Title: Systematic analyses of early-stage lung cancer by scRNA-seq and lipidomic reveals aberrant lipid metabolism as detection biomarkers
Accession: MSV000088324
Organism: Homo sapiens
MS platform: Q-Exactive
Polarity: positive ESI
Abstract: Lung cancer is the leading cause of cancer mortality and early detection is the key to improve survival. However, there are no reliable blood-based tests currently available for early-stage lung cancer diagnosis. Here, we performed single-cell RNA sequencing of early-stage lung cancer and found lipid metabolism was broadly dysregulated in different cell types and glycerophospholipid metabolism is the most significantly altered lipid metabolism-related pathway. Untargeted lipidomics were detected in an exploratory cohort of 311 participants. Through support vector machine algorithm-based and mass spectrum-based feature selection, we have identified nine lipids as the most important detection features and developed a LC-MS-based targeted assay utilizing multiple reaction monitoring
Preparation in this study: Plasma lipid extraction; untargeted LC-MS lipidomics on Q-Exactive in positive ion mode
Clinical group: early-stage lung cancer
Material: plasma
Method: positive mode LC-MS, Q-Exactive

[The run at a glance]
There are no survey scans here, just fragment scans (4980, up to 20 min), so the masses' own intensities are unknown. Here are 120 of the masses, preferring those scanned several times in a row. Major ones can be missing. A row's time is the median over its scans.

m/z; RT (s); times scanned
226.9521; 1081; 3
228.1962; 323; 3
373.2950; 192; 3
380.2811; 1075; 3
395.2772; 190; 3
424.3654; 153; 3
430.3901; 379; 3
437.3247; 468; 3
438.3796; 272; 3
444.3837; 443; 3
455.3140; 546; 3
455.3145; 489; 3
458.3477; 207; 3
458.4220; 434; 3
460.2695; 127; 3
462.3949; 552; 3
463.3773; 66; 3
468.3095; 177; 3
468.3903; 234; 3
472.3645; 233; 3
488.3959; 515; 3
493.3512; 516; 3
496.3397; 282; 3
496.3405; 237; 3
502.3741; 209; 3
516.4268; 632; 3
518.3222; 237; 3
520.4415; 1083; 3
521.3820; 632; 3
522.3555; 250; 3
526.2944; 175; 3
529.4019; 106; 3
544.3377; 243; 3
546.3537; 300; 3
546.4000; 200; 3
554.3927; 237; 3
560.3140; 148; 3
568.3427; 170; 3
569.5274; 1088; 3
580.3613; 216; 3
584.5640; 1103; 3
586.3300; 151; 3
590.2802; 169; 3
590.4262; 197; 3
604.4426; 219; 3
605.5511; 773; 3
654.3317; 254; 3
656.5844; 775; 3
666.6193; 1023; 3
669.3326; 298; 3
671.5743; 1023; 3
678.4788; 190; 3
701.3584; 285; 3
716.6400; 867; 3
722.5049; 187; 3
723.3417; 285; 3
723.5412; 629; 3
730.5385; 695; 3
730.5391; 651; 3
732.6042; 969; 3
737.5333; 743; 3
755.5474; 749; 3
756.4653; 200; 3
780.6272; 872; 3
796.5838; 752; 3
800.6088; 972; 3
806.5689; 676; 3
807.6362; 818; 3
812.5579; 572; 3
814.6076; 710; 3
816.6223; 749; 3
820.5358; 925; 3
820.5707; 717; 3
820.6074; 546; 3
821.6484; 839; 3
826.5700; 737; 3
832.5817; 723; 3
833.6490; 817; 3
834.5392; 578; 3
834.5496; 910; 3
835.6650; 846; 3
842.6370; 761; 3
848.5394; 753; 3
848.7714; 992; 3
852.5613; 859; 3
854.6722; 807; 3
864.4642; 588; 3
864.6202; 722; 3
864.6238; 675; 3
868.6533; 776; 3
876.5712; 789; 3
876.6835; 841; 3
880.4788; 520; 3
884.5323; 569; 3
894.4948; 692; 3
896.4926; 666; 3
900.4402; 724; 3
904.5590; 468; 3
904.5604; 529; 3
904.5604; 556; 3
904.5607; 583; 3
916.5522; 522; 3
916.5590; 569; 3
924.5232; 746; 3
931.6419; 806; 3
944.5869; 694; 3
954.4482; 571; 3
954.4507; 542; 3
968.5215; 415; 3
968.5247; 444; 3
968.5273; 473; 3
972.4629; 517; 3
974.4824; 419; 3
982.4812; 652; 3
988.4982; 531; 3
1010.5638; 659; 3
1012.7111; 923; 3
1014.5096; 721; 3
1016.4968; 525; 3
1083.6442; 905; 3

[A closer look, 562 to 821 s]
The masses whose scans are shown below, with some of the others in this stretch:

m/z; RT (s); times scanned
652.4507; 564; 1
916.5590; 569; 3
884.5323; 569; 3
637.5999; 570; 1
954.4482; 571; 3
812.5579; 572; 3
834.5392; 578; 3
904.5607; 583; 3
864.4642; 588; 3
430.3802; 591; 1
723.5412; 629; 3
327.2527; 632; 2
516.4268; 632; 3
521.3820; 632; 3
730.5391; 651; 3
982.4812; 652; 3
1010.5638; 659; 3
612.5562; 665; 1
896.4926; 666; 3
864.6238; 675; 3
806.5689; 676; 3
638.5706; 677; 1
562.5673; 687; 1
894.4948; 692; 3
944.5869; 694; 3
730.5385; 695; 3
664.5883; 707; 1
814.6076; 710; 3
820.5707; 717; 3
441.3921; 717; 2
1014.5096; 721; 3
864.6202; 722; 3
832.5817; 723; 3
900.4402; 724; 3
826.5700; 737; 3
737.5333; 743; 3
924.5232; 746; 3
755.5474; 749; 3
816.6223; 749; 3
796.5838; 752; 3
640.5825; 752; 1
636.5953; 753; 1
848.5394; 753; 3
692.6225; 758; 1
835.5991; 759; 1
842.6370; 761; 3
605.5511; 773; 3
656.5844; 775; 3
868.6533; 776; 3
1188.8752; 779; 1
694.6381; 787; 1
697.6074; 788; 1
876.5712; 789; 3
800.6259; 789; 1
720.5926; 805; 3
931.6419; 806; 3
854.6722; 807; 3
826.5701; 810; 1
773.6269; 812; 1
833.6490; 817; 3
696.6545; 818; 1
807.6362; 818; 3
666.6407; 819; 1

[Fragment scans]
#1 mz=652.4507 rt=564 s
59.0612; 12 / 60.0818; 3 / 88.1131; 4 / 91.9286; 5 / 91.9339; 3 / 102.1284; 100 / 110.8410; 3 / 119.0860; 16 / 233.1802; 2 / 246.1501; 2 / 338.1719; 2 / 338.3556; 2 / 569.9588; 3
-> Fragments with one fitting formula: 119.0860 C9H11+, 102.1284 C6H16N+, 59.0612 C2H7N2+. No formula scored well. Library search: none.

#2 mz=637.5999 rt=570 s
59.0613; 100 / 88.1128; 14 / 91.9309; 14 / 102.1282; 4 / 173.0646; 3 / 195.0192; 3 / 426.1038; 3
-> Fragments with one fitting formula: 88.1128 C5H14N+, 59.0613 C2H7N2+. No formula scored well. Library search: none.

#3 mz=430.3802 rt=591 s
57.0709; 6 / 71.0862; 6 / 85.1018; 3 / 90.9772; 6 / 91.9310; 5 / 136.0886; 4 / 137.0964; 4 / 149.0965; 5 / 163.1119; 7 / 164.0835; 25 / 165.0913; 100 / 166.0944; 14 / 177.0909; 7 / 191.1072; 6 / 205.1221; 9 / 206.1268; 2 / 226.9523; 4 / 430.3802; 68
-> Fragments with one fitting formula: 71.0862 C5H11+, 57.0709 C4H9+. Ranked ion formulas (unconfirmed): C27H48N3O+ 0.27. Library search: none.

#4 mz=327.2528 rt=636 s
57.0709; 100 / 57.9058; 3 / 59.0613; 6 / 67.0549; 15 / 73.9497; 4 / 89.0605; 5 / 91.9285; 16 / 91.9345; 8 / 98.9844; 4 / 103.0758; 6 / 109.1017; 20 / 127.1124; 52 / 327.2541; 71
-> Tentative composition C19H35O4+.
Fragment ions:
57.0709 C4H9+
67.0549 C5H7+
103.0758 C5H11O2+
109.1017 C8H13+
127.1124 C8H15O+
327.2541 precursor

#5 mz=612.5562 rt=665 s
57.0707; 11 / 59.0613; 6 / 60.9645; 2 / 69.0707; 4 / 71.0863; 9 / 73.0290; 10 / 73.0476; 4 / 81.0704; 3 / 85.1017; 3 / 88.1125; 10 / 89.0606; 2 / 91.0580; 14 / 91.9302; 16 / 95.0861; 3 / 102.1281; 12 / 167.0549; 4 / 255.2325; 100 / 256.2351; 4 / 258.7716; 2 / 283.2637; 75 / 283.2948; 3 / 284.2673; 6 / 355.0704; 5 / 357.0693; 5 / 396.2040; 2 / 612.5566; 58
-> C37H74NO5+; most likely C37H74NO5 as [M]+. No structure assigned. Estimated probability 0.82.
Candidates for C37H74NO5 [M]+, with the chance of each:
CCCCCCCCCCCCCCCC(=O)OCC[N+](C)(CCO)CCOC(=O)CCCCCCCCCCCCC (in silico): 18%
something else: 82%
Fragment ions:
57.0707 C4H9+
71.0863 C5H11+
73.0290 C3H5O2+
88.1125 C5H14N+
102.1281 C6H16N+
255.2325 C16H31O2+
283.2637 C18H35O2+
612.5566 precursor

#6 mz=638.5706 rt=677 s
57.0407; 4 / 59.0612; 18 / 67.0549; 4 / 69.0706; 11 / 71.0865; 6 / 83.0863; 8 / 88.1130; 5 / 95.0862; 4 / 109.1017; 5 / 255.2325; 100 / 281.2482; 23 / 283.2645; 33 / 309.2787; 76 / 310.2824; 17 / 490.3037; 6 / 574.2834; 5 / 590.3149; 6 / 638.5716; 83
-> Tentative composition C39H76NO5+.
Fragment ions:
67.0549 C5H7+
69.0706 C5H9+
71.0865 C5H11+
83.0863 C6H11+
95.0862 C7H11+
109.1017 C8H13+
255.2325 C16H31O2+
281.2482 C18H33O2+
283.2645 C18H35O2+
309.2787 C20H37O2+
638.5716 precursor

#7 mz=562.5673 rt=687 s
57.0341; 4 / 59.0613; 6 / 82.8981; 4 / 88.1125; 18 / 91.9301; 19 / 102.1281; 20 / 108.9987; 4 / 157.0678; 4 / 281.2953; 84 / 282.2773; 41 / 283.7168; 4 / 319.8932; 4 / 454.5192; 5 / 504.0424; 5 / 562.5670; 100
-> Fragments with one fitting formula: 102.1281 C6H16N+, 88.1125 C5H14N+, 59.0613 C2H7N2+. No formula scored well. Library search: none.

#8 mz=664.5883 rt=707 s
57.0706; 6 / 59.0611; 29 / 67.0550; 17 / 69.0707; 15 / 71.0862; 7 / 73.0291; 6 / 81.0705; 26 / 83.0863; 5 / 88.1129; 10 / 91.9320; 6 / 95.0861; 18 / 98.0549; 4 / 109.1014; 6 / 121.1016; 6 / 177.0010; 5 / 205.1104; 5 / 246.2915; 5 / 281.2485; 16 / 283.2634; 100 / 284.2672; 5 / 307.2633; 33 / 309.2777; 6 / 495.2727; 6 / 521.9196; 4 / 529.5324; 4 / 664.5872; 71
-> Fragments with one fitting formula: 121.1016 C9H13+, 109.1014 C8H13+, 95.0861 C7H11+, 88.1129 C5H14N+, 83.0863 C6H11+, 81.0705 C6H9+, 73.0291 C3H5O2+, 71.0862 C5H11+, 69.0707 C5H9+, 67.0550 C5H7+, 59.0611 C2H7N2+, 57.0706 C4H9+. No formula scored well. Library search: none.

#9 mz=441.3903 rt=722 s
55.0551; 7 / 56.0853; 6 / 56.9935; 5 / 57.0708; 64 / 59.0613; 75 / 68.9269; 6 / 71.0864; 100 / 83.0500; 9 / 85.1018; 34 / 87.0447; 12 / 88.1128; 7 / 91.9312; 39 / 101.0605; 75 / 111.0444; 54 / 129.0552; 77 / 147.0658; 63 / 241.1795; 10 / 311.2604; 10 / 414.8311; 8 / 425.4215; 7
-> C27H53O4+; most likely C27H52O4 as [M+H]+. No structure assigned. Estimated probability 0.89. Class: Fatty Acyls.
Candidates for C27H52O4 [M+H]+, with the chance of each:
CCCCCCCCCCCCCOC(=O)CCCCC(=O)OCCCCCCCC (in silico): 14%
something else: 86%
Fragment ions:
55.0551 C4H7+
57.0708 C4H9+
71.0864 C5H11+
83.0500 C5H7O+
85.1018 C6H13+
87.0447 C4H7O2+
101.0605 C5H9O2+
111.0444 C6H7O2+
129.0552 C6H9O3+
147.0658 C6H11O4+
311.2604 C19H35O3+ (C8H18O lost)

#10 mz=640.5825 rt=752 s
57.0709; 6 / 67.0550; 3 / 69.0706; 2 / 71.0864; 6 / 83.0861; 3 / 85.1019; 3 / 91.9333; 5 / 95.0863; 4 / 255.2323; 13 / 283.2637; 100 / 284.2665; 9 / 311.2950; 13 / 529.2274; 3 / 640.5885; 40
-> Tentative composition C39H78NO5+.
Fragment ions:
57.0709 C4H9+
71.0864 C5H11+
95.0863 C7H11+
255.2323 C16H31O2+
283.2637 C18H35O2+
311.2950 C20H39O2+
640.5885 precursor

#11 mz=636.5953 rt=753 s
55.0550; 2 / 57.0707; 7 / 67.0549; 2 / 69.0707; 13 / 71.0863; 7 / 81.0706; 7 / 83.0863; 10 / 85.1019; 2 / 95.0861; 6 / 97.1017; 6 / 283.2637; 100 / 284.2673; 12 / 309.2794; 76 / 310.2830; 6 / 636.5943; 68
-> C40H78NO4+; most likely C40H78NO4 as [M]+. No structure assigned. Estimated probability 0.83. Class: Fatty Acyls.
Candidates for C40H78NO4 [M]+, with the chance of each:
CCCCCCCCC=CCCCCCCCC(=O)OCC[N+](C)(C)CCOC(=O)CCCCCCCCCCCCCCC (in silico): 21%
something else: 79%
Fragment ions:
57.0707 C4H9+
69.0707 C5H9+
71.0863 C5H11+
81.0706 C6H9+
83.0863 C6H11+
95.0861 C7H11+
97.1017 C7H13+
283.2637 C18H35O2+
309.2794 C20H37O2+
636.5943 precursor

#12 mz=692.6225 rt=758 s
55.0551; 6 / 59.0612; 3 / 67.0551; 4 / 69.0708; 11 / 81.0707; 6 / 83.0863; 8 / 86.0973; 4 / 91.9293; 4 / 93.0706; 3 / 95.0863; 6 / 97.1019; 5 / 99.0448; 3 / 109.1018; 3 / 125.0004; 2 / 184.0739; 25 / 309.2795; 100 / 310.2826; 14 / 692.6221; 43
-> Fragments with one fitting formula: 97.1019 C7H13+, 95.0863 C7H11+, 83.0863 C6H11+, 81.0707 C6H9+, 69.0708 C5H9+, 55.0551 C4H7+. Ranked ion formulas (unconfirmed): C43H82NO5+ 0.24. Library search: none.

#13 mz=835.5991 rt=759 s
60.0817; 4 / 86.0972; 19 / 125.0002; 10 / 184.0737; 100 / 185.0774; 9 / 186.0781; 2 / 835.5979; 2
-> A weak lead: PC 40:6, C48H84NO8P, [M+H]+. What was isolated is the M+1 isotope of that ion. Estimated probability 0.54.

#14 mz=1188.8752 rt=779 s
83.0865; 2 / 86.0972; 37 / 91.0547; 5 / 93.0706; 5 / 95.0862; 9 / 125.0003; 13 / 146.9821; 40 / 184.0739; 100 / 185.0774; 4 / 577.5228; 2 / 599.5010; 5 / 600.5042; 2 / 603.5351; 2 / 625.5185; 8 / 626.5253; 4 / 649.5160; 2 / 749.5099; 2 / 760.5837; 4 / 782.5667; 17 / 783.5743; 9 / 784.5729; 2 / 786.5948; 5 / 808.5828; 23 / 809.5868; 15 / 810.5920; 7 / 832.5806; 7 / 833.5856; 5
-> Fragments with one fitting formula: 95.0862 C7H11+, 86.0972 C5H12N+. No formula scored well. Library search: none.

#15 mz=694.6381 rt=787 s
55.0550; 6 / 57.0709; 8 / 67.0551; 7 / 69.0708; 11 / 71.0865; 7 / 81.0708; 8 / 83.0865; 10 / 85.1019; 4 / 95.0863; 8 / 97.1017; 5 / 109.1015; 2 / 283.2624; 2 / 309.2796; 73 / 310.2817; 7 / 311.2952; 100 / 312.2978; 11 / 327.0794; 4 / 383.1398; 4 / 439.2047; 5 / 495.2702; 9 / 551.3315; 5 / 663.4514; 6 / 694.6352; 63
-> Tentative composition C43H84NO5+. Estimated probability 0.59.
Candidates for C43H84NO5 [M]+, with the chance of each:
CCCCCCCCC=CCCCCCCCC(=O)OCC[N+](C)(CCO)CCOC(=O)CCCCCCCCCCCCCCCCC: 48%
something else: 52%
Fragment ions:
55.0550 C4H7+
57.0709 C4H9+
67.0551 C5H7+
69.0708 C5H9+
71.0865 C5H11+
81.0708 C6H9+
83.0865 C6H11+
95.0863 C7H11+
97.1017 C7H13+
309.2796 C20H37O2+
311.2952 C20H39O2+
694.6352 precursor

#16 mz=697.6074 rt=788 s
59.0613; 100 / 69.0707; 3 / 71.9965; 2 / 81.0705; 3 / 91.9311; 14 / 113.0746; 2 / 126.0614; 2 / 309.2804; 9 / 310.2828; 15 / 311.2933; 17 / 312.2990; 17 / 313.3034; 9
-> Tentative composition C41H81N2O6+. Another ion of the same compound would help confirm this. Estimated probability 0.87.
Fragment ions:
59.0613 C2H7N2+
309.2804 C20H37O2+

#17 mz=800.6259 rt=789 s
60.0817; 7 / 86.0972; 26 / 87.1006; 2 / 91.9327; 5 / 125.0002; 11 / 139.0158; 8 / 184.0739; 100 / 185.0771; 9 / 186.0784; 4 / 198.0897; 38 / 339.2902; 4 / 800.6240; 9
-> Fragments with one fitting formula: 86.0972 C5H12N+, 60.0817 C3H10N+. No formula scored well. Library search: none.

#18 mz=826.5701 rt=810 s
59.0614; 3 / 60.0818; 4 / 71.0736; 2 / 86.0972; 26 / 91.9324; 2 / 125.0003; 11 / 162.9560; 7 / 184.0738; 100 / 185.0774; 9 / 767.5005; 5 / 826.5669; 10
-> Tentative composition C47H82NNaO7P+. Another ion of the same compound would help confirm this. Estimated probability 0.69.
Fragment ions:
60.0818 C3H10N+
86.0972 C5H12N+
767.5005 C44H73NaO7P+ (C3H9N lost)

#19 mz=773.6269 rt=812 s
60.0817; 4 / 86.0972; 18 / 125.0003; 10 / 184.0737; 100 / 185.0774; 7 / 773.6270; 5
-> Probably PC O-36:2, C44H86NO7P, as [M+H]+. What was isolated is the M+1 isotope of that ion. Estimated probability 0.80.

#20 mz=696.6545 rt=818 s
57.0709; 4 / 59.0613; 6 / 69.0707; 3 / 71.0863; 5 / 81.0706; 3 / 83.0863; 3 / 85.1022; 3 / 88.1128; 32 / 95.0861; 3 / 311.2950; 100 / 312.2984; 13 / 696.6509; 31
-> Fragments with one fitting formula: 88.1128 C5H14N+, 59.0613 C2H7N2+. Ranked ion formulas (unconfirmed): C43H86NO5+ 0.34. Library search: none.

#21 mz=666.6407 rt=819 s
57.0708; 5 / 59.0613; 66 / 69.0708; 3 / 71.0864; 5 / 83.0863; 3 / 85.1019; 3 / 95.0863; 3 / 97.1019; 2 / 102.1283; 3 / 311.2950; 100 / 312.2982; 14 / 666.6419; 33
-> C42H84NO4+; most likely C42H84NO4 as [M]+. No structure assigned. Estimated probability 0.77.
Candidates for C42H84NO4 [M]+, with the chance of each:
dimethylbis[2-(octadecanoyloxy)ethyl]azanium, CCCCCCCCCCCCCCCCCC(=O)OCC[N+](C)(C)CCOC(=O)CCCCCCCCCCCCCCCCC: 49%
something else: 51%
Fragment ions:
57.0708 C4H9+
71.0864 C5H11+
311.2950 C20H39O2+
666.6419 precursor

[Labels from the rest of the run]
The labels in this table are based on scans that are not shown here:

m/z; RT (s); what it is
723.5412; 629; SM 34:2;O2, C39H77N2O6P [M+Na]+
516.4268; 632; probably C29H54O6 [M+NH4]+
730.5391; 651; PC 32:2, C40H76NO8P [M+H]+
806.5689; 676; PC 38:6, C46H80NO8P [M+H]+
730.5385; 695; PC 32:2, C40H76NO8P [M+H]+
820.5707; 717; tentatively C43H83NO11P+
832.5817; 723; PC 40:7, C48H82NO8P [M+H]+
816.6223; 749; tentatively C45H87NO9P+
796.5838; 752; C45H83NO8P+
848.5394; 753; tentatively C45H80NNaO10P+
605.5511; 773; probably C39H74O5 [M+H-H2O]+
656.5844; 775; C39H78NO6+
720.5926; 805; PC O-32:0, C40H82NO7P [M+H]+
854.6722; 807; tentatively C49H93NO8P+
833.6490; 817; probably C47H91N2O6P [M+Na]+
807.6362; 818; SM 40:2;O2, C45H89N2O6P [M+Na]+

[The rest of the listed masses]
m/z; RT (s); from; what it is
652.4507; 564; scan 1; unknown
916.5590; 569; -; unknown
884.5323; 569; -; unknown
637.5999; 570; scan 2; unknown
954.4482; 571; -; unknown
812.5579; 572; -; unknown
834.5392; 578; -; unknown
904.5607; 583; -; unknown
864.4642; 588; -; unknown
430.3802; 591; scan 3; unknown
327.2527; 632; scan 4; tentatively C19H35O4+
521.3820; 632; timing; probably [M+Na]+ of the molecule that gives 516.4268 (C29H54O6)
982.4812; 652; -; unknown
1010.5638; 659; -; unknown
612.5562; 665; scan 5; probably C37H74NO5 [M]+
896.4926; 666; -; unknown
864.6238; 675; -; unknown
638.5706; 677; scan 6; tentatively C39H76NO5+
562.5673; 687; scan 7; unknown
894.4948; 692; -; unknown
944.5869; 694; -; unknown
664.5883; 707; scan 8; unknown
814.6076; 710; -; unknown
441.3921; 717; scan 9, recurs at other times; probably C27H52O4 [M+H]+ (perhaps background, or a peak's tail)
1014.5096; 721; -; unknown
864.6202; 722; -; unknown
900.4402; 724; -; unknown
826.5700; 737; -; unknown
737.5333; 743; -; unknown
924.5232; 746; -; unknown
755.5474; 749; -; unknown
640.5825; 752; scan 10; tentatively C39H78NO5+
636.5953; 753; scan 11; probably C40H78NO4 [M]+
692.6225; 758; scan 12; unknown
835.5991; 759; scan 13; perhaps an isotope peak of C48H85NO8P+
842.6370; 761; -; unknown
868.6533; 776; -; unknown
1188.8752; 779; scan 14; unknown
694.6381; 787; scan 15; tentatively C43H84NO5+
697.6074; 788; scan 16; tentatively C41H81N2O6+
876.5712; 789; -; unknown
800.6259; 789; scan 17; unknown
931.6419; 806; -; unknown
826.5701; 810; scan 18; tentatively C47H82NNaO7P+
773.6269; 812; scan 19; perhaps an isotope peak of C44H87NO7P+
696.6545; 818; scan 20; unknown
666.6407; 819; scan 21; probably C42H84NO4 [M]+

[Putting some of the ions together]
- At 632 s, 2 masses probably come from one molecule, C29H54O6: 516.4268 [M+NH4]+ and 521.3820 [M+Na]+.